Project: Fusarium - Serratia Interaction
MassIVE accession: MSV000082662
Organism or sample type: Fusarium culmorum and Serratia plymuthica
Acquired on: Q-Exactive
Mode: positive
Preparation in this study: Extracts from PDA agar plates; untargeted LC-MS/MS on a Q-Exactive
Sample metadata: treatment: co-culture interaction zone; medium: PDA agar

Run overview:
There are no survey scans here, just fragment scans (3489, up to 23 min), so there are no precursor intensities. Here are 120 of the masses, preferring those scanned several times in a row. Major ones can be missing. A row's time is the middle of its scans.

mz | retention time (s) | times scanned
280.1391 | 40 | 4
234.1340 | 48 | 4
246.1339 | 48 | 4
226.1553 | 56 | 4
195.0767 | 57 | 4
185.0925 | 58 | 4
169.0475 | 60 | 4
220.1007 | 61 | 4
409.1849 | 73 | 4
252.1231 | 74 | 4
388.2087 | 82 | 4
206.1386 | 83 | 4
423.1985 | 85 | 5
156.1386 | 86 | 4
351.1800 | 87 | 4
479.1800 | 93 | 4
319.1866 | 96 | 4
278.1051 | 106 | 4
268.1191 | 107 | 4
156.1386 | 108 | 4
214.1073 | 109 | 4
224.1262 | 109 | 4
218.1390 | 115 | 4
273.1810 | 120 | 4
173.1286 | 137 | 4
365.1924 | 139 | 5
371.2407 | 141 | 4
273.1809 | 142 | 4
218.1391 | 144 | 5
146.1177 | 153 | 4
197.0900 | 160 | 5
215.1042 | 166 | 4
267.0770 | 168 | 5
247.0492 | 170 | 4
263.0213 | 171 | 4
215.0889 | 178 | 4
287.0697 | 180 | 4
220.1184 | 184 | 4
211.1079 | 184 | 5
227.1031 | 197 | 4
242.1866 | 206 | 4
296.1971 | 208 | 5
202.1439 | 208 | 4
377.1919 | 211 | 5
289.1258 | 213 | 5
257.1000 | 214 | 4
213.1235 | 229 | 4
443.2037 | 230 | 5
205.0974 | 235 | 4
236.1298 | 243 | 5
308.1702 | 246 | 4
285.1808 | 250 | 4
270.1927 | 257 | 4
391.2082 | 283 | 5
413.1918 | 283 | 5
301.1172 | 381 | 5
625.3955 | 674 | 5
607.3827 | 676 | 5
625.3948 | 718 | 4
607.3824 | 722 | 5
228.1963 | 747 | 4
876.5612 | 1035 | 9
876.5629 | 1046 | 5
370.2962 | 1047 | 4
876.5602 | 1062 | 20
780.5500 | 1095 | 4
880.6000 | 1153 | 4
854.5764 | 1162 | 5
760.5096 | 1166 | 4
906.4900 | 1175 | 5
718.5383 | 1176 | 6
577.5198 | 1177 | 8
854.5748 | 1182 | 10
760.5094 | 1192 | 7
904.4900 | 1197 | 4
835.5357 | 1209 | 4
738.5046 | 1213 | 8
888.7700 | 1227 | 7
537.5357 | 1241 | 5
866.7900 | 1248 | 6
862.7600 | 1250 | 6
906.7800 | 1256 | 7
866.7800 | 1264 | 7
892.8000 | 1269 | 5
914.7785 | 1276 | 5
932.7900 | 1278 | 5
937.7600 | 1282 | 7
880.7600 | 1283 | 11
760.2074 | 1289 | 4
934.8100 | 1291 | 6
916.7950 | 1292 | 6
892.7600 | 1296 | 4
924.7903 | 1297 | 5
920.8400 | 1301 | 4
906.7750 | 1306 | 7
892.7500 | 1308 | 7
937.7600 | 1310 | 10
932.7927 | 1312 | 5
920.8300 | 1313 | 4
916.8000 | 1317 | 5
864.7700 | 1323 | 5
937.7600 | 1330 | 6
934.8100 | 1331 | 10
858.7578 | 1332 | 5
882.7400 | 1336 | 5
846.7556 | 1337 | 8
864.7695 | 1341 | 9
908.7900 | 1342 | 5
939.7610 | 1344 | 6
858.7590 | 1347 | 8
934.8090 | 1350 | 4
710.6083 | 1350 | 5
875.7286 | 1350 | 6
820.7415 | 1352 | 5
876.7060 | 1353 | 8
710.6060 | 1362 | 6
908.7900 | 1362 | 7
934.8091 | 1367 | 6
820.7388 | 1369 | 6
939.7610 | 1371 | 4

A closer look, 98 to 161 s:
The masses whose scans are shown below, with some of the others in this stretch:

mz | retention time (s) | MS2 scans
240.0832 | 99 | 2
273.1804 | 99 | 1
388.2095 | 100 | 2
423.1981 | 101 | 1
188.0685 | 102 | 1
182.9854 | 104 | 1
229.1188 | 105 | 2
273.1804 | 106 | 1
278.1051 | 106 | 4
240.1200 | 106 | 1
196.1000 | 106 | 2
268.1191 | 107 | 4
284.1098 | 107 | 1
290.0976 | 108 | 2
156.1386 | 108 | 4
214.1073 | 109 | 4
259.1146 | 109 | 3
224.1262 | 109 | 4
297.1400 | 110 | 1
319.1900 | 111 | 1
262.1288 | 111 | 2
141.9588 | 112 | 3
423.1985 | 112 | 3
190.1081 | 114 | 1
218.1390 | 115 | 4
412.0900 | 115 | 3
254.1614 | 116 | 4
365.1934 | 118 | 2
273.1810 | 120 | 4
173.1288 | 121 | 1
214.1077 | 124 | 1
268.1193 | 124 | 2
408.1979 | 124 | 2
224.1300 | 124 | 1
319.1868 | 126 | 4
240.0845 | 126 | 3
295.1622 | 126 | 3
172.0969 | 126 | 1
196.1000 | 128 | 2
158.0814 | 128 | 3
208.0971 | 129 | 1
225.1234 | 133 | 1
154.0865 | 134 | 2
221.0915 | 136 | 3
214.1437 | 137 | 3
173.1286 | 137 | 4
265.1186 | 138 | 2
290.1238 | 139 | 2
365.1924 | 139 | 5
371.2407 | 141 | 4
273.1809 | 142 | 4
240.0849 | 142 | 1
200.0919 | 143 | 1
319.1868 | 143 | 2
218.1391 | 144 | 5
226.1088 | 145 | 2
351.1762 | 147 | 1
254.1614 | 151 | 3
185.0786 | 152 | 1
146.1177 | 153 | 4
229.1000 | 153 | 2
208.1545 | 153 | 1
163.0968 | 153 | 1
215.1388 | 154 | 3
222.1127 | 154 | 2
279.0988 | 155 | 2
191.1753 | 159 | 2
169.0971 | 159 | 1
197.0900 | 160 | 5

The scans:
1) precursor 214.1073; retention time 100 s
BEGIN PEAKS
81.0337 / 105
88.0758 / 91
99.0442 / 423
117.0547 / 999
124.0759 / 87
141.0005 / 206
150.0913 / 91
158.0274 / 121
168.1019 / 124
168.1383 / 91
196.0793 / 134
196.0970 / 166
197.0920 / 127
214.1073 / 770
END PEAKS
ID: Ion formula C10H16NO4+; adduct and structure open.
Peak formulas, by exact mass:
  m/z 81.0337 C5H5O+ (C5H11NO3 lost)
  m/z 88.0758 C4H10NO+ (C6H6O3 lost)
  m/z 99.0442 C5H7O2+ (C5H9NO2 lost)
  m/z 117.0547 C5H9O3+ (C5H7NO lost)
  m/z 124.0759 C7H10NO+ (C3H6O3 lost)
  m/z 150.0913 C9H12NO+ (CH2O2 + H2O lost)
  m/z 168.1019 C9H14NO2+ (CH2O2 lost)
  m/z 196.0970 C10H14NO3+ (H2O lost)
  m/z 214.1073 C10H16NO4+ (precursor)

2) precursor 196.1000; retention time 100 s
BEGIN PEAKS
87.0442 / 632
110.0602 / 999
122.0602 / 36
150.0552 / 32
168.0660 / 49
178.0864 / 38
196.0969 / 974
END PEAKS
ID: Ranked ion formulas (unconfirmed): C7H18NO3S+, score 0.86. The first would be C7H17NO3S as [M+H]+. Assuming C7H18NO3S+: fragments: 110.0602 C6H8NO+, 87.0442 C4H7O2+.

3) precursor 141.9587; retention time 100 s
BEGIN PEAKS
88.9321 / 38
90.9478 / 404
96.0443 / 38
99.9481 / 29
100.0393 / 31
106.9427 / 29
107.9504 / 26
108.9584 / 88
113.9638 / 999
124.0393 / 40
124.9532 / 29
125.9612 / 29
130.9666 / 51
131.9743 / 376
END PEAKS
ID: Reads as inorganic or metal-containing ion.

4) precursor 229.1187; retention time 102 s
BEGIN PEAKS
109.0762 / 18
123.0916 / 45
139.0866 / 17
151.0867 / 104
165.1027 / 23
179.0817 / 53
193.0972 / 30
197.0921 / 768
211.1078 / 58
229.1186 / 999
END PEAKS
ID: Ion C10H17N2O4+, likely [M+H]+ of C10H16N2O4; structure open. This scan alone may not settle the call.
Peak formulas, by exact mass:
  m/z 123.0916 C7H11N2+ (C3H6O4 lost)
  m/z 151.0867 C8H11N2O+ (C2H6O3 lost)
  m/z 179.0817 C9H11N2O2+
  m/z 197.0921 C9H13N2O3+ (CH4O lost)
  m/z 211.1078 C10H15N2O3+ (H2O lost)
  m/z 229.1186 C10H17N2O4+ (precursor)

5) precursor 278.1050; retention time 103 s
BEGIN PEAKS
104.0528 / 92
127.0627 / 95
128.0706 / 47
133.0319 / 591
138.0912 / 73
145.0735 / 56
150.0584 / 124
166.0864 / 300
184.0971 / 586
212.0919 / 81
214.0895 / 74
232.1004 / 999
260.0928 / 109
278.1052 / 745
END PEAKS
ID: Ion C11H20NO5S+, likely [M+H]+ of C11H19NO5S; structure open. Class: Carboxylic acids and derivatives.
Peak formulas, by exact mass:
  m/z 104.0528 C4H10NS+ (C7H10O5 lost)
  m/z 128.0706 C6H10NO2+ (C5H10O3S lost)
  m/z 133.0319 C5H9O2S+ (C6H11NO3 lost)
  m/z 138.0912 C8H12NO+ (C3H8O4S lost)
  m/z 150.0584 C5H12NO2S+ (C6H8O3 lost)
  m/z 166.0864 C9H12NO2+
  m/z 184.0971 C9H14NO3+ (C2H6O2S lost)
  m/z 212.0919 C10H14NO4+
  m/z 214.0895 C10H16NO2S+ (CH2O2 + H2O lost)
  m/z 232.1004 C10H18NO3S+ (CH2O2 lost)
  m/z 278.1052 C11H20NO5S+ (precursor)

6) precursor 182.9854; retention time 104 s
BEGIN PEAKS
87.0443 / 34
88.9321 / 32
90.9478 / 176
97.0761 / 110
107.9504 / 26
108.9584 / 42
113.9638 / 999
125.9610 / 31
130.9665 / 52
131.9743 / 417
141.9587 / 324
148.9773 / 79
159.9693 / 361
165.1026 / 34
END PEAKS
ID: Reads as inorganic or metal-containing ion.

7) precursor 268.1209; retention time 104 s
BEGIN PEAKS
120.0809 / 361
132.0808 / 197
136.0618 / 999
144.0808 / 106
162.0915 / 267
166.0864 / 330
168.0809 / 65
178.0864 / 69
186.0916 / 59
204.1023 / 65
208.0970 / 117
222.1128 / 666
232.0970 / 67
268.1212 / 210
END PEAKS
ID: Ion C13H18NO5+, likely [M+H]+ of C13H17NO5; structure open.
Peak formulas, by exact mass:
  m/z 120.0809 C8H10N+ (C5H8O5 lost)
  m/z 132.0808 C9H10N+ (C4H8O5 lost)
  m/z 144.0808 C10H10N+ (C3H8O5 lost)
  m/z 162.0915 C10H12NO+ (C3H6O4 lost)
  m/z 166.0864 C9H12NO2+ (C4H6O3 lost)
  m/z 168.0809 C12H10N+
  m/z 178.0864 C10H12NO2+ (C3H6O3 lost)
  m/z 186.0916 C12H12NO+
  m/z 204.1023 C12H14NO2+ (CH2O2 + H2O lost)
  m/z 208.0970 C11H14NO3+ (C2H4O2 lost)
  m/z 222.1128 C12H16NO3+ (CH2O2 lost)
  m/z 232.0970 C13H14NO3+ (2 H2O lost)
  m/z 268.1212 C13H18NO5+ (precursor)

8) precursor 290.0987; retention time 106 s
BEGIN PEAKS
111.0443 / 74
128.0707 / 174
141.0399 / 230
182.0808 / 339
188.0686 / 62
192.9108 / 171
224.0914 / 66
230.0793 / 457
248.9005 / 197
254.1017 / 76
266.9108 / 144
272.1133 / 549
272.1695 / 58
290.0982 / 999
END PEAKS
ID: Ion formula probably C13H17NNaO5+. Another ion of the same compound would help confirm this.
Peak formulas, by exact mass:
  m/z 111.0443 C6H7O2+ (C7H10NNaO3 lost)
  m/z 128.0707 C6H10NO2+ (C7H7NaO3 lost)
  m/z 182.0808 C9H12NO3+ (C4H5NaO2 lost)
  m/z 188.0686 C9H11NNaO2+ (C4H6O3 lost)
  m/z 224.0914 C11H14NO4+ (C2H3NaO lost)
  m/z 230.0793 C11H13NNaO3+ (C2H4O2 lost)
  m/z 290.0982 C13H17NNaO5+ (precursor)

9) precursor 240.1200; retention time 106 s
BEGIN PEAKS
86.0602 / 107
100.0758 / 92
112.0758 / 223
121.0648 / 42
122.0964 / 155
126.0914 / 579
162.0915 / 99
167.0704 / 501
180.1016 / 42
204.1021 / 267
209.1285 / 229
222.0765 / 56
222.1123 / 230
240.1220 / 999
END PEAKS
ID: Ion C10H19NNaO4+, likely [M+Na]+ of C10H19NO4; structure open. Class: Carboxylic acids and derivatives. Another ion of the same compound would help confirm this.
Peak formulas, by exact mass:
  m/z 86.0602 C4H8NO+ (C6H11NaO3 lost)
  m/z 100.0758 C5H10NO+ (C5H9NaO3 lost)
  m/z 112.0758 C6H10NO+ (C4H9NaO3 lost)
  m/z 121.0648 C8H9O+
  m/z 122.0964 C8H12N+
  m/z 126.0914 C7H12NO+ (C3H7NaO3 lost)
  m/z 162.0915 C10H12NO+
  m/z 167.0704 C9H11O3+
  m/z 180.1016 C10H14NO2+
  m/z 240.1220 C10H19NNaO4+ (precursor)

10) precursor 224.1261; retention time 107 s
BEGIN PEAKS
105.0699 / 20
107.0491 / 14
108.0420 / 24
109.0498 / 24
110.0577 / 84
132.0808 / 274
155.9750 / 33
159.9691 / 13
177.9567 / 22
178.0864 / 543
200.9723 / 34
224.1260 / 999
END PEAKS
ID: Ion formula probably C10H19NNaO3+.

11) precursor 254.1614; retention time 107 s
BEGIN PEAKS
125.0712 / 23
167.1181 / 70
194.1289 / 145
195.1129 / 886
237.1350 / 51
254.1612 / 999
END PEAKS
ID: Tentatively Verpacamide A, NC(N)=NCCCC1NC(=O)C2CCCN2C1=O or a related isomer (C11H19N5O2, [M+H]+). Class: Carboxylic acids and derivatives.
Peak formulas, by exact mass:
  m/z 167.1181 C9H15N2O+ (C2H5N3O lost)
  m/z 194.1289 C10H16N3O+ (CH4N2O lost)
  m/z 195.1129 C10H15N2O2+ (CH5N3 lost)
  m/z 237.1350 C11H17N4O2+ (NH3 lost)
  m/z 254.1612 C11H20N5O2+ (precursor)

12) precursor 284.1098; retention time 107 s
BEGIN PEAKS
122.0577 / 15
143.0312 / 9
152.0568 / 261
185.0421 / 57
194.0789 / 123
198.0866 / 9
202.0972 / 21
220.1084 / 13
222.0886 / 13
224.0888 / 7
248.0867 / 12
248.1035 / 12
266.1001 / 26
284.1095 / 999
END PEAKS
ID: Ion formula C11H19NNaO6+; adduct and structure open. Another ion of the same compound would help confirm this.

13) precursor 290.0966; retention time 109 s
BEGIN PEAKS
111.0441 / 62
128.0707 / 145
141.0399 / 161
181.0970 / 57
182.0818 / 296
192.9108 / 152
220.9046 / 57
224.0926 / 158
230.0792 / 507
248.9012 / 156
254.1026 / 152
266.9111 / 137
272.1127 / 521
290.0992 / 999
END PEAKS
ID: Unassigned.

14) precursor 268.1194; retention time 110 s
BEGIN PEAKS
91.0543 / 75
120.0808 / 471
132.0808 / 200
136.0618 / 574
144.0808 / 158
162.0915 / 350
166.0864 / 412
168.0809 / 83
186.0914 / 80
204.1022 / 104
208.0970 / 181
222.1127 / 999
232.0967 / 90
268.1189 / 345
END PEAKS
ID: Ion C13H18NO5+, likely [M+H]+ of C13H17NO5; structure open.
Peak formulas, by exact mass:
  m/z 91.0543 C7H7+ (C6H11NO5 lost)
  m/z 120.0808 C8H10N+ (C5H8O5 lost)
  m/z 132.0808 C9H10N+ (C4H8O5 lost)
  m/z 144.0808 C10H10N+ (C3H8O5 lost)
  m/z 162.0915 C10H12NO+ (C3H6O4 lost)
  m/z 166.0864 C9H12NO2+ (C4H6O3 lost)
  m/z 168.0809 C12H10N+
  m/z 186.0914 C12H12NO+
  m/z 204.1022 C12H14NO2+ (CH2O2 + H2O lost)
  m/z 208.0970 C11H14NO3+ (C2H4O2 lost)
  m/z 222.1127 C12H16NO3+ (CH2O2 lost)
  m/z 232.0967 C13H14NO3+ (2 H2O lost)
  m/z 268.1189 C13H18NO5+ (precursor)

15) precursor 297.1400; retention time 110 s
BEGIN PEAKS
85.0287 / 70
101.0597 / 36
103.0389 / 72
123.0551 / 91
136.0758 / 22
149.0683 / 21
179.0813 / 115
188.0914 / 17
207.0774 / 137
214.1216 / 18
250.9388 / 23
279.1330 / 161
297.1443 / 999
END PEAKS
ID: Fragments with one fitting formula: 103.0389 C4H7O3+, 85.0287 C4H5O2+.

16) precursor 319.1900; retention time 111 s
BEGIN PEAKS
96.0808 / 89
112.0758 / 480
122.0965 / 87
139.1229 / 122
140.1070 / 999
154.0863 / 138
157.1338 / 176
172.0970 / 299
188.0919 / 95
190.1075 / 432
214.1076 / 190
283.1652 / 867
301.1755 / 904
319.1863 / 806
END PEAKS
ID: Fragments with one fitting formula: 139.1229 C8H15N2+, 122.0965 C8H12N+, 96.0808 C6H10N+.

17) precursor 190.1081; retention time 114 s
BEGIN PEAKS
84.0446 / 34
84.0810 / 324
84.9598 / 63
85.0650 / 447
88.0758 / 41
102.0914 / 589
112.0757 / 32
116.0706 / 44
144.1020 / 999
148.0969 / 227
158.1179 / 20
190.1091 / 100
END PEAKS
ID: Ion formula C8H16NO4+; adduct and structure open.
Peak formulas, by exact mass:
  m/z 84.0810 C5H10N+ (C3H6O4 lost)
  m/z 85.0650 C5H9O+ (C3H7NO3 lost)
  m/z 88.0758 C4H10NO+ (C4H6O3 lost)
  m/z 102.0914 C5H12NO+ (C3H4O3 lost)
  m/z 116.0706 C5H10NO2+ (C3H6O2 lost)
  m/z 144.1020 C7H14NO2+ (CH2O2 lost)
  m/z 148.0969 C6H14NO3+ (C2H2O lost)
  m/z 190.1091 C8H16NO4+ (precursor)

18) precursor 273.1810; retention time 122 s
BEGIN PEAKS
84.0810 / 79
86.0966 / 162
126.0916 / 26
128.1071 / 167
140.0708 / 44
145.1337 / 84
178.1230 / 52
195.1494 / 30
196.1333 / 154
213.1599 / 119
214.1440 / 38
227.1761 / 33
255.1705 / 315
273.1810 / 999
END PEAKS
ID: Ion C13H25N2O4+, likely [M+H]+ of C13H24N2O4; structure open.
Chance of each structure for C13H24N2O4 [M+H]+:
  CC(=O)NCCCCCNC(=O)CCCCC(=O)O (in silico): 19%
  none of these: 81%
Peak formulas, by exact mass:
  m/z 84.0810 C5H10N+ (C8H15NO4 lost)
  m/z 86.0966 C5H12N+ (C8H13NO4 lost)
  m/z 126.0916 C7H12NO+ (C6H13NO3 lost)
  m/z 128.1071 C7H14NO+ (C6H11NO3 lost)
  m/z 140.0708 C7H10NO2+ (C6H15NO2 lost)
  m/z 145.1337 C7H17N2O+ (C6H8O3 lost)
  m/z 178.1230 C11H16NO+
  m/z 195.1494 C11H19N2O+ (C2H6O3 lost)
  m/z 196.1333 C11H18NO2+ (C2H7NO2 lost)
  m/z 213.1599 C11H21N2O2+ (C2H4O2 lost)
  m/z 214.1440 C11H20NO3+ (C2H5NO lost)
  m/z 227.1761 C12H23N2O2+ (CH2O2 lost)
  m/z 255.1705 C13H23N2O3+ (H2O lost)
  m/z 273.1810 C13H25N2O4+ (precursor)

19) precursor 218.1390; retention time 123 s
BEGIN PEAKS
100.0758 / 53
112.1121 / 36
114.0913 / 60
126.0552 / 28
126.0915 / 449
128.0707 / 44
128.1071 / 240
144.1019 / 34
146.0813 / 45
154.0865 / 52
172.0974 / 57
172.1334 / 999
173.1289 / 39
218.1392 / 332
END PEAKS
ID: Ion formula C10H20NO4+; adduct and structure open. Class: Carboxylic acids and derivatives.
Peak formulas, by exact mass:
  m/z 100.0758 C5H10NO+ (C5H10O3 lost)
  m/z 114.0913 C6H12NO+ (C4H8O3 lost)
  m/z 126.0915 C7H12NO+ (C3H8O3 lost)
  m/z 128.0707 C6H10NO2+ (C4H10O2 lost)
  m/z 128.1071 C7H14NO+ (C3H6O3 lost)
  m/z 146.0813 C6H12NO3+ (C4H8O lost)
  m/z 154.0865 C8H12NO2+
  m/z 172.0974 C8H14NO3+ (C2H6O lost)
  m/z 172.1334 C9H18NO2+ (CH2O2 lost)
  m/z 218.1392 C10H20NO4+ (precursor)

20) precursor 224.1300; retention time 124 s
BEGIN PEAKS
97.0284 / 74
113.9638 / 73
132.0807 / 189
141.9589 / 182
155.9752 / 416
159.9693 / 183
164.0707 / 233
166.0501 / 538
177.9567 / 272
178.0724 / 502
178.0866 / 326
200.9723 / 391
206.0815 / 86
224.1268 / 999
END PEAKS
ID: Fragments with one fitting formula: 132.0807 C9H10N+.

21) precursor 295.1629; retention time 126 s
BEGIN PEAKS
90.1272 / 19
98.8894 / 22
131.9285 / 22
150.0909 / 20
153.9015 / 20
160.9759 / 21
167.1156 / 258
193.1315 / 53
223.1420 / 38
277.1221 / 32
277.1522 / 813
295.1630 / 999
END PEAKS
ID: Ion formula probably C13H24N2NaO4+.
Peak formulas, by exact mass:
  m/z 167.1156 C7H16N2NaO+ (C6H8O3 lost)
  m/z 193.1315 C9H18N2NaO+ (C4H6O3 lost)
  m/z 223.1420 C10H20N2NaO2+ (C3H4O2 lost)
  m/z 277.1522 C13H22N2NaO3+ (H2O lost)
  m/z 295.1630 C13H24N2NaO4+ (precursor)

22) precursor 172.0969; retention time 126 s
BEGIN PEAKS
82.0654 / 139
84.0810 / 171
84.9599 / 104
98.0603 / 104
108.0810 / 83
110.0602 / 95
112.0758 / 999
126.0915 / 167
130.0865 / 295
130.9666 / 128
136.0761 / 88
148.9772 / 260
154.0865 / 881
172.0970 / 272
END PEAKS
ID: Ion formula C8H14NO3+; adduct and structure open.
Peak formulas, by exact mass:
  m/z 82.0654 C5H8N+ (C3H6O3 lost)
  m/z 84.0810 C5H10N+ (C3H4O3 lost)
  m/z 98.0603 C5H8NO+ (C3H6O2 lost)
  m/z 108.0810 C7H10N+ (CH2O2 + H2O lost)
  m/z 110.0602 C6H8NO+ (C2H6O2 lost)
  m/z 112.0758 C6H10NO+ (C2H4O2 lost)
  m/z 126.0915 C7H12NO+ (CH2O2 lost)
  m/z 130.0865 C6H12NO2+ (C2H2O lost)
  m/z 136.0761 C8H10NO+ (2 H2O lost)
  m/z 154.0865 C8H12NO2+ (H2O lost)
  m/z 172.0970 C8H14NO3+ (precursor)

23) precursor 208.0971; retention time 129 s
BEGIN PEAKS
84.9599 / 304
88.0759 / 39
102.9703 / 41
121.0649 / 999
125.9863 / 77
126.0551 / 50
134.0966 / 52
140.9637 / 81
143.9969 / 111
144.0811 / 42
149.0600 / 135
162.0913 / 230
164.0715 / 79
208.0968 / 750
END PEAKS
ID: Ion formula C11H14NO3+; adduct and structure open.
Peak formulas, by exact mass:
  m/z 121.0649 C8H9O+ (C3H5NO2 lost)
  m/z 126.0551 C6H8NO2+ (C5H6O lost)
  m/z 134.0966 C9H12N+ (C2H2O3 lost)
  m/z 144.0811 C10H10N+ (CH2O2 + H2O lost)
  m/z 149.0600 C9H9O2+ (C2H5NO lost)
  m/z 162.0913 C10H12NO+ (CH2O2 lost)
  m/z 164.0715 C9H10NO2+ (C2H4O lost)
  m/z 208.0968 C11H14NO3+ (precursor)

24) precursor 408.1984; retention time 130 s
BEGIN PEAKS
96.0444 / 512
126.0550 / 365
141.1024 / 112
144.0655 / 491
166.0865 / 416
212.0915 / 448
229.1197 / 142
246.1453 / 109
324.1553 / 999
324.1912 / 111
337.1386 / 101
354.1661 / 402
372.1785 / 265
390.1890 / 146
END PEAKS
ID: Ion C16H30N3O9+, likely [M+H]+ of C16H29N3O9; structure open.
Peak formulas, by exact mass:
  m/z 96.0444 C5H6NO+
  m/z 126.0550 C6H8NO2+
  m/z 141.1024 C7H13N2O+
  m/z 144.0655 C6H10NO3+
  m/z 166.0865 C9H12NO2+
  m/z 212.0915 C10H14NO4+ (C6H16N2O5 lost)
  m/z 229.1197 C10H17N2O4+ (C6H13NO5 lost)
  m/z 246.1453 C10H20N3O4+ (C6H10O5 lost)
  m/z 324.1553 C15H22N3O5+
  m/z 337.1386 C16H21N2O6+
  m/z 354.1661 C16H24N3O6+ (3 H2O lost)
  m/z 372.1785 C16H26N3O7+ (2 H2O lost)
  m/z 390.1890 C16H28N3O8+ (H2O lost)

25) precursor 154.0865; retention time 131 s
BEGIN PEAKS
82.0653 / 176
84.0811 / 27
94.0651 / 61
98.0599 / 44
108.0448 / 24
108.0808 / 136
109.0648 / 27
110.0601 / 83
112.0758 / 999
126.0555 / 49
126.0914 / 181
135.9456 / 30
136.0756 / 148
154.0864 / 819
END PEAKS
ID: Ion formula C8H12NO2+; adduct and structure open.
Peak formulas, by exact mass:
  m/z 82.0653 C5H8N+ (C3H4O2 lost)
  m/z 94.0651 C6H8N+ (C2H4O2 lost)
  m/z 98.0599 C5H8NO+ (C3H4O lost)
  m/z 108.0808 C7H10N+ (CH2O2 lost)
  m/z 110.0601 C6H8NO+ (C2H4O lost)
  m/z 112.0758 C6H10NO+ (C2H2O lost)
  m/z 126.0555 C6H8NO2+ (C2H4 lost)
  m/z 126.0914 C7H12NO+ (CO lost)
  m/z 136.0756 C8H10NO+ (H2O lost)
  m/z 154.0864 C8H12NO2+ (precursor)

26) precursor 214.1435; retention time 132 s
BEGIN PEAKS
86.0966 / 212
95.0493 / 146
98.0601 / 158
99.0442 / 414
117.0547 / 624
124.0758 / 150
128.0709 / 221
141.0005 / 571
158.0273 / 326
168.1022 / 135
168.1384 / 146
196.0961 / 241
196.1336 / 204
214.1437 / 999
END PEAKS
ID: Ion C11H20NO3+, likely [M+H]+ of C11H19NO3; structure open.
Peak formulas, by exact mass:
  m/z 86.0966 C5H12N+ (C6H8O3 lost)
  m/z 95.0493 C6H7O+ (C5H13NO2 lost)
  m/z 98.0601 C5H8NO+ (C6H12O2 lost)
  m/z 99.0442 C5H7O2+ (C6H13NO lost)
  m/z 117.0547 C5H9O3+ (C6H11N lost)
  m/z 124.0758 C7H10NO+ (C4H10O2 lost)
  m/z 128.0709 C6H10NO2+ (C5H10O lost)
  m/z 168.1022 C9H14NO2+ (C2H6O lost)
  m/z 168.1384 C10H18NO+ (CH2O2 lost)
  m/z 196.1336 C11H18NO2+ (H2O lost)
  m/z 214.1437 C11H20NO3+ (precursor)

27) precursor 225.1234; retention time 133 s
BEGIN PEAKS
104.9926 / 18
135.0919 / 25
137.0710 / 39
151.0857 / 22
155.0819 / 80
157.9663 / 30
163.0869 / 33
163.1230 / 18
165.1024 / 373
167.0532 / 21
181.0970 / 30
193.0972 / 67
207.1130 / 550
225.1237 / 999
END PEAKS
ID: Ion C11H17N2O3+, likely [M+H]+ of C11H16N2O3; structure open.
Peak formulas, by exact mass:
  m/z 135.0919 C8H11N2+ (C3H6O3 lost)
  m/z 137.0710 C7H9N2O+ (C4H8O2 lost)
  m/z 151.0857 C8H11N2O+ (C3H6O2 lost)
  m/z 155.0819 C7H11N2O2+ (C4H6O lost)
  m/z 163.0869 C9H11N2O+ (C2H6O2 lost)
  m/z 165.1024 C9H13N2O+ (C2H4O2 lost)
  m/z 181.0970 C9H13N2O2+ (C2H4O lost)
  m/z 193.0972 C10H13N2O2+ (CH4O lost)
  m/z 207.1130 C11H15N2O2+ (H2O lost)
  m/z 225.1237 C11H17N2O3+ (precursor)

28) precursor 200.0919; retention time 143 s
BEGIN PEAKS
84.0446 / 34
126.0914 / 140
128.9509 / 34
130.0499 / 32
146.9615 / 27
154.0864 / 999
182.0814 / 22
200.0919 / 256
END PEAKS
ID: Ion formula C9H14NO4+; adduct and structure open. Class: Carboxylic acids and derivatives.
Peak formulas, by exact mass:
  m/z 126.0914 C7H12NO+ (C2H2O3 lost)
  m/z 154.0864 C8H12NO2+ (CH2O2 lost)
  m/z 200.0919 C9H14NO4+ (precursor)

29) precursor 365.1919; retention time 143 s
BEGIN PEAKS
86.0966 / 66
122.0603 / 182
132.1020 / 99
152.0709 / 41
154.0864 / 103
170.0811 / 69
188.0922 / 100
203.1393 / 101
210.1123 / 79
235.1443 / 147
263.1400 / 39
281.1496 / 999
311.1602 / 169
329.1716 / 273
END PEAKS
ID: Ion C15H29N2O8+, likely [M+H]+ of C15H28N2O8; structure open. Class: Carboxylic acids and derivatives.
Peak formulas, by exact mass:
  m/z 86.0966 C5H12N+
  m/z 122.0603 C7H8NO+
  m/z 132.1020 C6H14NO2+
  m/z 152.0709 C8H10NO2+
  m/z 154.0864 C8H12NO2+
  m/z 170.0811 C8H12NO3+ (C7H17NO5 lost)
  m/z 188.0922 C8H14NO4+ (C7H15NO4 lost)
  m/z 203.1393 C9H19N2O3+ (C6H10O5 lost)
  m/z 235.1443 C13H19N2O2+
  m/z 281.1496 C14H21N2O4+
  m/z 311.1602 C15H23N2O5+ (3 H2O lost)
  m/z 329.1716 C15H25N2O6+ (2 H2O lost)

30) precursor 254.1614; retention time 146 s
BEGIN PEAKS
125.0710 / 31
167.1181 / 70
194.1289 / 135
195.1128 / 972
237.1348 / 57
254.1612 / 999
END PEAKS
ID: Ion formula C11H20N5O2+; adduct and structure open. Class: Carboxylic acids and derivatives.
Peak formulas, by exact mass:
  m/z 167.1181 C9H15N2O+ (C2H5N3O lost)
  m/z 194.1289 C10H16N3O+ (CH4N2O lost)
  m/z 195.1128 C10H15N2O2+ (CH5N3 lost)
  m/z 237.1348 C11H17N4O2+ (NH3 lost)
  m/z 254.1612 C11H20N5O2+ (precursor)

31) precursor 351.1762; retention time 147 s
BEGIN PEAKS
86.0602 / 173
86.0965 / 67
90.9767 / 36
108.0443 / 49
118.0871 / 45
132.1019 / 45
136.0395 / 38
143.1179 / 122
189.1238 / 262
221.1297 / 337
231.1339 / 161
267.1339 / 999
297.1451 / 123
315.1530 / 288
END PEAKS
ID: Ion C14H27N2O8+, likely [M+H]+ of C14H26N2O8; structure open. Class: Carboxylic acids and derivatives.
Peak formulas, by exact mass:
  m/z 86.0602 C4H8NO+
  m/z 86.0965 C5H12N+
  m/z 108.0443 C6H6NO+
  m/z 118.0871 C5H12NO2+
  m/z 132.1019 C6H14NO2+
  m/z 143.1179 C7H15N2O+
  m/z 189.1238 C8H17N2O3+ (C6H10O5 lost)
  m/z 221.1297 C12H17N2O2+
  m/z 231.1339 C10H19N2O4+ (C4H8O4 lost)
  m/z 267.1339 C13H19N2O4+
  m/z 297.1451 C14H21N2O5+ (3 H2O lost)

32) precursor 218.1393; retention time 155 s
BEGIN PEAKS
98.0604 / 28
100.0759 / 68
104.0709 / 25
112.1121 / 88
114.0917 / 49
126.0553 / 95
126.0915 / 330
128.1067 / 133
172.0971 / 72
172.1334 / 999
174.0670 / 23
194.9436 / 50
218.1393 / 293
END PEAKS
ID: Ion formula C10H20NO4+; adduct and structure open. Class: Carboxylic acids and derivatives.
Peak formulas, by exact mass:
  m/z 100.0759 C5H10NO+ (C5H10O3 lost)
  m/z 112.1121 C7H14N+ (C3H6O4 lost)
  m/z 114.0917 C6H12NO+ (C4H8O3 lost)
  m/z 126.0915 C7H12NO+ (C3H8O3 lost)
  m/z 128.1067 C7H14NO+ (C3H6O3 lost)
  m/z 172.0971 C8H14NO3+ (C2H6O lost)
  m/z 172.1334 C9H18NO2+ (CH2O2 lost)
  m/z 218.1393 C10H20NO4+ (precursor)

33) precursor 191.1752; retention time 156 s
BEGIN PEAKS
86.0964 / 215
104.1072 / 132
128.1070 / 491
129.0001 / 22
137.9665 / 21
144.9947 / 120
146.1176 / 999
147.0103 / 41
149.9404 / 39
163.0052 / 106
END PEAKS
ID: Ion C9H23N2O2+, likely [M+NH4]+ of C9H19NO2; structure open.
Chance of each structure for C9H19NO2 [M+NH4]+:
  N-(5-hydroxypentyl)butanamide, CCCC(=O)NCCCCCO: 43%
  none of these: 57%
Peak formulas, by exact mass:
  m/z 86.0964 C5H12N+ (C4H11NO2 lost)
  m/z 104.1072 C5H14NO+ (C4H9NO lost)
  m/z 128.1070 C7H14NO+
  m/z 146.1176 C7H16NO2+ (C2H7N lost)

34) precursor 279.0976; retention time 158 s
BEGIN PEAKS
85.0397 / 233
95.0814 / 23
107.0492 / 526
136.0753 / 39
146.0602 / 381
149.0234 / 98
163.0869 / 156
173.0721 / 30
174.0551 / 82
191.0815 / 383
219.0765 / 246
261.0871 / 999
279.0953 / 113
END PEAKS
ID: Ion C13H15N2O5+, likely [M+H]+ of C13H14N2O5; structure open. Class: Carboxylic acids and derivatives.
Chance of each structure for C13H14N2O5 [M+H]+:
  O=C(O)CC1NC(=O)C(Cc2ccc(O)cc2)NC1=O (in silico): 19%
  none of these: 81%
Peak formulas, by exact mass:
  m/z 85.0397 C3H5N2O+ (C10H10O4 lost)
  m/z 107.0492 C7H7O+ (C6H8N2O4 lost)
  m/z 146.0602 C9H8NO+ (C4H7NO4 lost)
  m/z 149.0234 C8H5O3+ (C5H10N2O2 lost)
  m/z 163.0869 C9H11N2O+ (C4H4O4 lost)
  m/z 174.0551 C10H8NO2+ (C3H7NO3 lost)
  m/z 191.0815 C10H11N2O2+ (C3H4O3 lost)
  m/z 219.0765 C11H11N2O3+ (C2H4O2 lost)
  m/z 261.0871 C13H13N2O4+ (H2O lost)
  m/z 279.0953 C13H15N2O5+ (precursor)

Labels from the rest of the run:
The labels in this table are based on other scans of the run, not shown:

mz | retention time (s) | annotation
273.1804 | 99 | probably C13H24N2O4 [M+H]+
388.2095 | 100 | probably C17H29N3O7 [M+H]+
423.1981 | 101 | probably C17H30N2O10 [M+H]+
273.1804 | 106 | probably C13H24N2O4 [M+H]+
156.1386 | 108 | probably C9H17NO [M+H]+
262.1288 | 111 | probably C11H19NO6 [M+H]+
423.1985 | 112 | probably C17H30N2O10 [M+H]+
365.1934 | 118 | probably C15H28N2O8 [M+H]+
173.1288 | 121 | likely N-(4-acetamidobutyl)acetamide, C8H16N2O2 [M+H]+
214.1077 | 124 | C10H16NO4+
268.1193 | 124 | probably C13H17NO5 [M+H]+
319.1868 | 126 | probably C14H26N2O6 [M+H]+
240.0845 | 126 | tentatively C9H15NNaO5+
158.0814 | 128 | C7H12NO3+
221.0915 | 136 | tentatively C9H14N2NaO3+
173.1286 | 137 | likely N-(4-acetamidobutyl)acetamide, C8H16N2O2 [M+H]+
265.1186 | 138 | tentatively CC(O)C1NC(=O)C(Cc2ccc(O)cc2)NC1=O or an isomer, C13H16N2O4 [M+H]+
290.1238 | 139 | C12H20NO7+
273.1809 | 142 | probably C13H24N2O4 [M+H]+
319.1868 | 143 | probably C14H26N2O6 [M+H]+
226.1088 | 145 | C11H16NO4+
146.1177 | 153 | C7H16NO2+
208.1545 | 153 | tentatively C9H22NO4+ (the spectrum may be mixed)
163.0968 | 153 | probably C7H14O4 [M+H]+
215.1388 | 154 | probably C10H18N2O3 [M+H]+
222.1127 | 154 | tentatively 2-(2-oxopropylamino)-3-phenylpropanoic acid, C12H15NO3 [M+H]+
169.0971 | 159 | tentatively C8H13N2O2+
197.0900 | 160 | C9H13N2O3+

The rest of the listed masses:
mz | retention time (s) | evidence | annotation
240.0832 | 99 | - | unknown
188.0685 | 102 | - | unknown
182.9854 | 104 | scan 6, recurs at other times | probably an inorganic or metal-containing ion (perhaps background, or a peak's tail)
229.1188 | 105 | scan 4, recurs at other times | probably C10H16N2O4 [M+H]+ (perhaps background, or a peak's tail)
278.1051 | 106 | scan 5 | probably C11H19NO5S [M+H]+
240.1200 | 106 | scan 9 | probably C10H19NO4 [M+Na]+
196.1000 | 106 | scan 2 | unknown
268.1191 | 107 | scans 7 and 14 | probably C13H17NO5 [M+H]+
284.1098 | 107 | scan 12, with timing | probably [M+Na]+ of the molecule that gives 262.1288 (C11H19NO6)
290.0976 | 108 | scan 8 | tentatively C13H17NNaO5+
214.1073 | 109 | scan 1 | C10H16NO4+
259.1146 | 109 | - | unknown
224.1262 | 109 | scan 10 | tentatively C10H19NNaO3+
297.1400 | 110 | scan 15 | unknown
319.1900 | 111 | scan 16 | unknown
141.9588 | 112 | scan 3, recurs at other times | probably an inorganic or metal-containing ion (perhaps background, or a peak's tail)
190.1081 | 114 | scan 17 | C8H16NO4+
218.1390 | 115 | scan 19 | C10H20NO4+
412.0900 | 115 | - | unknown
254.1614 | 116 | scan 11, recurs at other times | tentatively Verpacamide A or an isomer, C11H19N5O2 [M+H]+ (perhaps background, or a peak's tail)
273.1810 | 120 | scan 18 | probably C13H24N2O4 [M+H]+
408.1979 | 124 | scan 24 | probably C16H29N3O9 [M+H]+
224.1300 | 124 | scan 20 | unknown
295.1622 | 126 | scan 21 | tentatively C13H24N2NaO4+
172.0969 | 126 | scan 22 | C8H14NO3+
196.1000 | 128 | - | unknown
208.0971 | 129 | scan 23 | C11H14NO3+
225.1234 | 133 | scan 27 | probably C11H16N2O3 [M+H]+
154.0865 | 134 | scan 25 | C8H12NO2+
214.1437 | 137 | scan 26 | probably C11H19NO3 [M+H]+
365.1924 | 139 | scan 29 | probably C15H28N2O8 [M+H]+
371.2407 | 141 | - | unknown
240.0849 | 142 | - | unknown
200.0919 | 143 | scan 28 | C9H14NO4+
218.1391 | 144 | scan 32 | C10H20NO4+
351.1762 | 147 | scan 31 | probably C14H26N2O8 [M+H]+
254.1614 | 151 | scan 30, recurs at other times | C11H20N5O2+ (perhaps background, or a peak's tail)
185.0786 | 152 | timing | probably [M+Na]+ of the molecule that gives 163.0968 (C7H14O4)
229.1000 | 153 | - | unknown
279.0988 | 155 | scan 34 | probably C13H14N2O5 [M+H]+
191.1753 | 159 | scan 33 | probably C9H19NO2 [M+NH4]+

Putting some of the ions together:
- At 111 s, 2 masses probably come from one molecule, C11H19NO6: 262.1288 [M+H]+ and 284.1098 [M+Na]+.
- At 153 s, 2 masses probably come from one molecule, C7H14O4: 163.0968 [M+H]+ and 185.0786 [M+Na]+.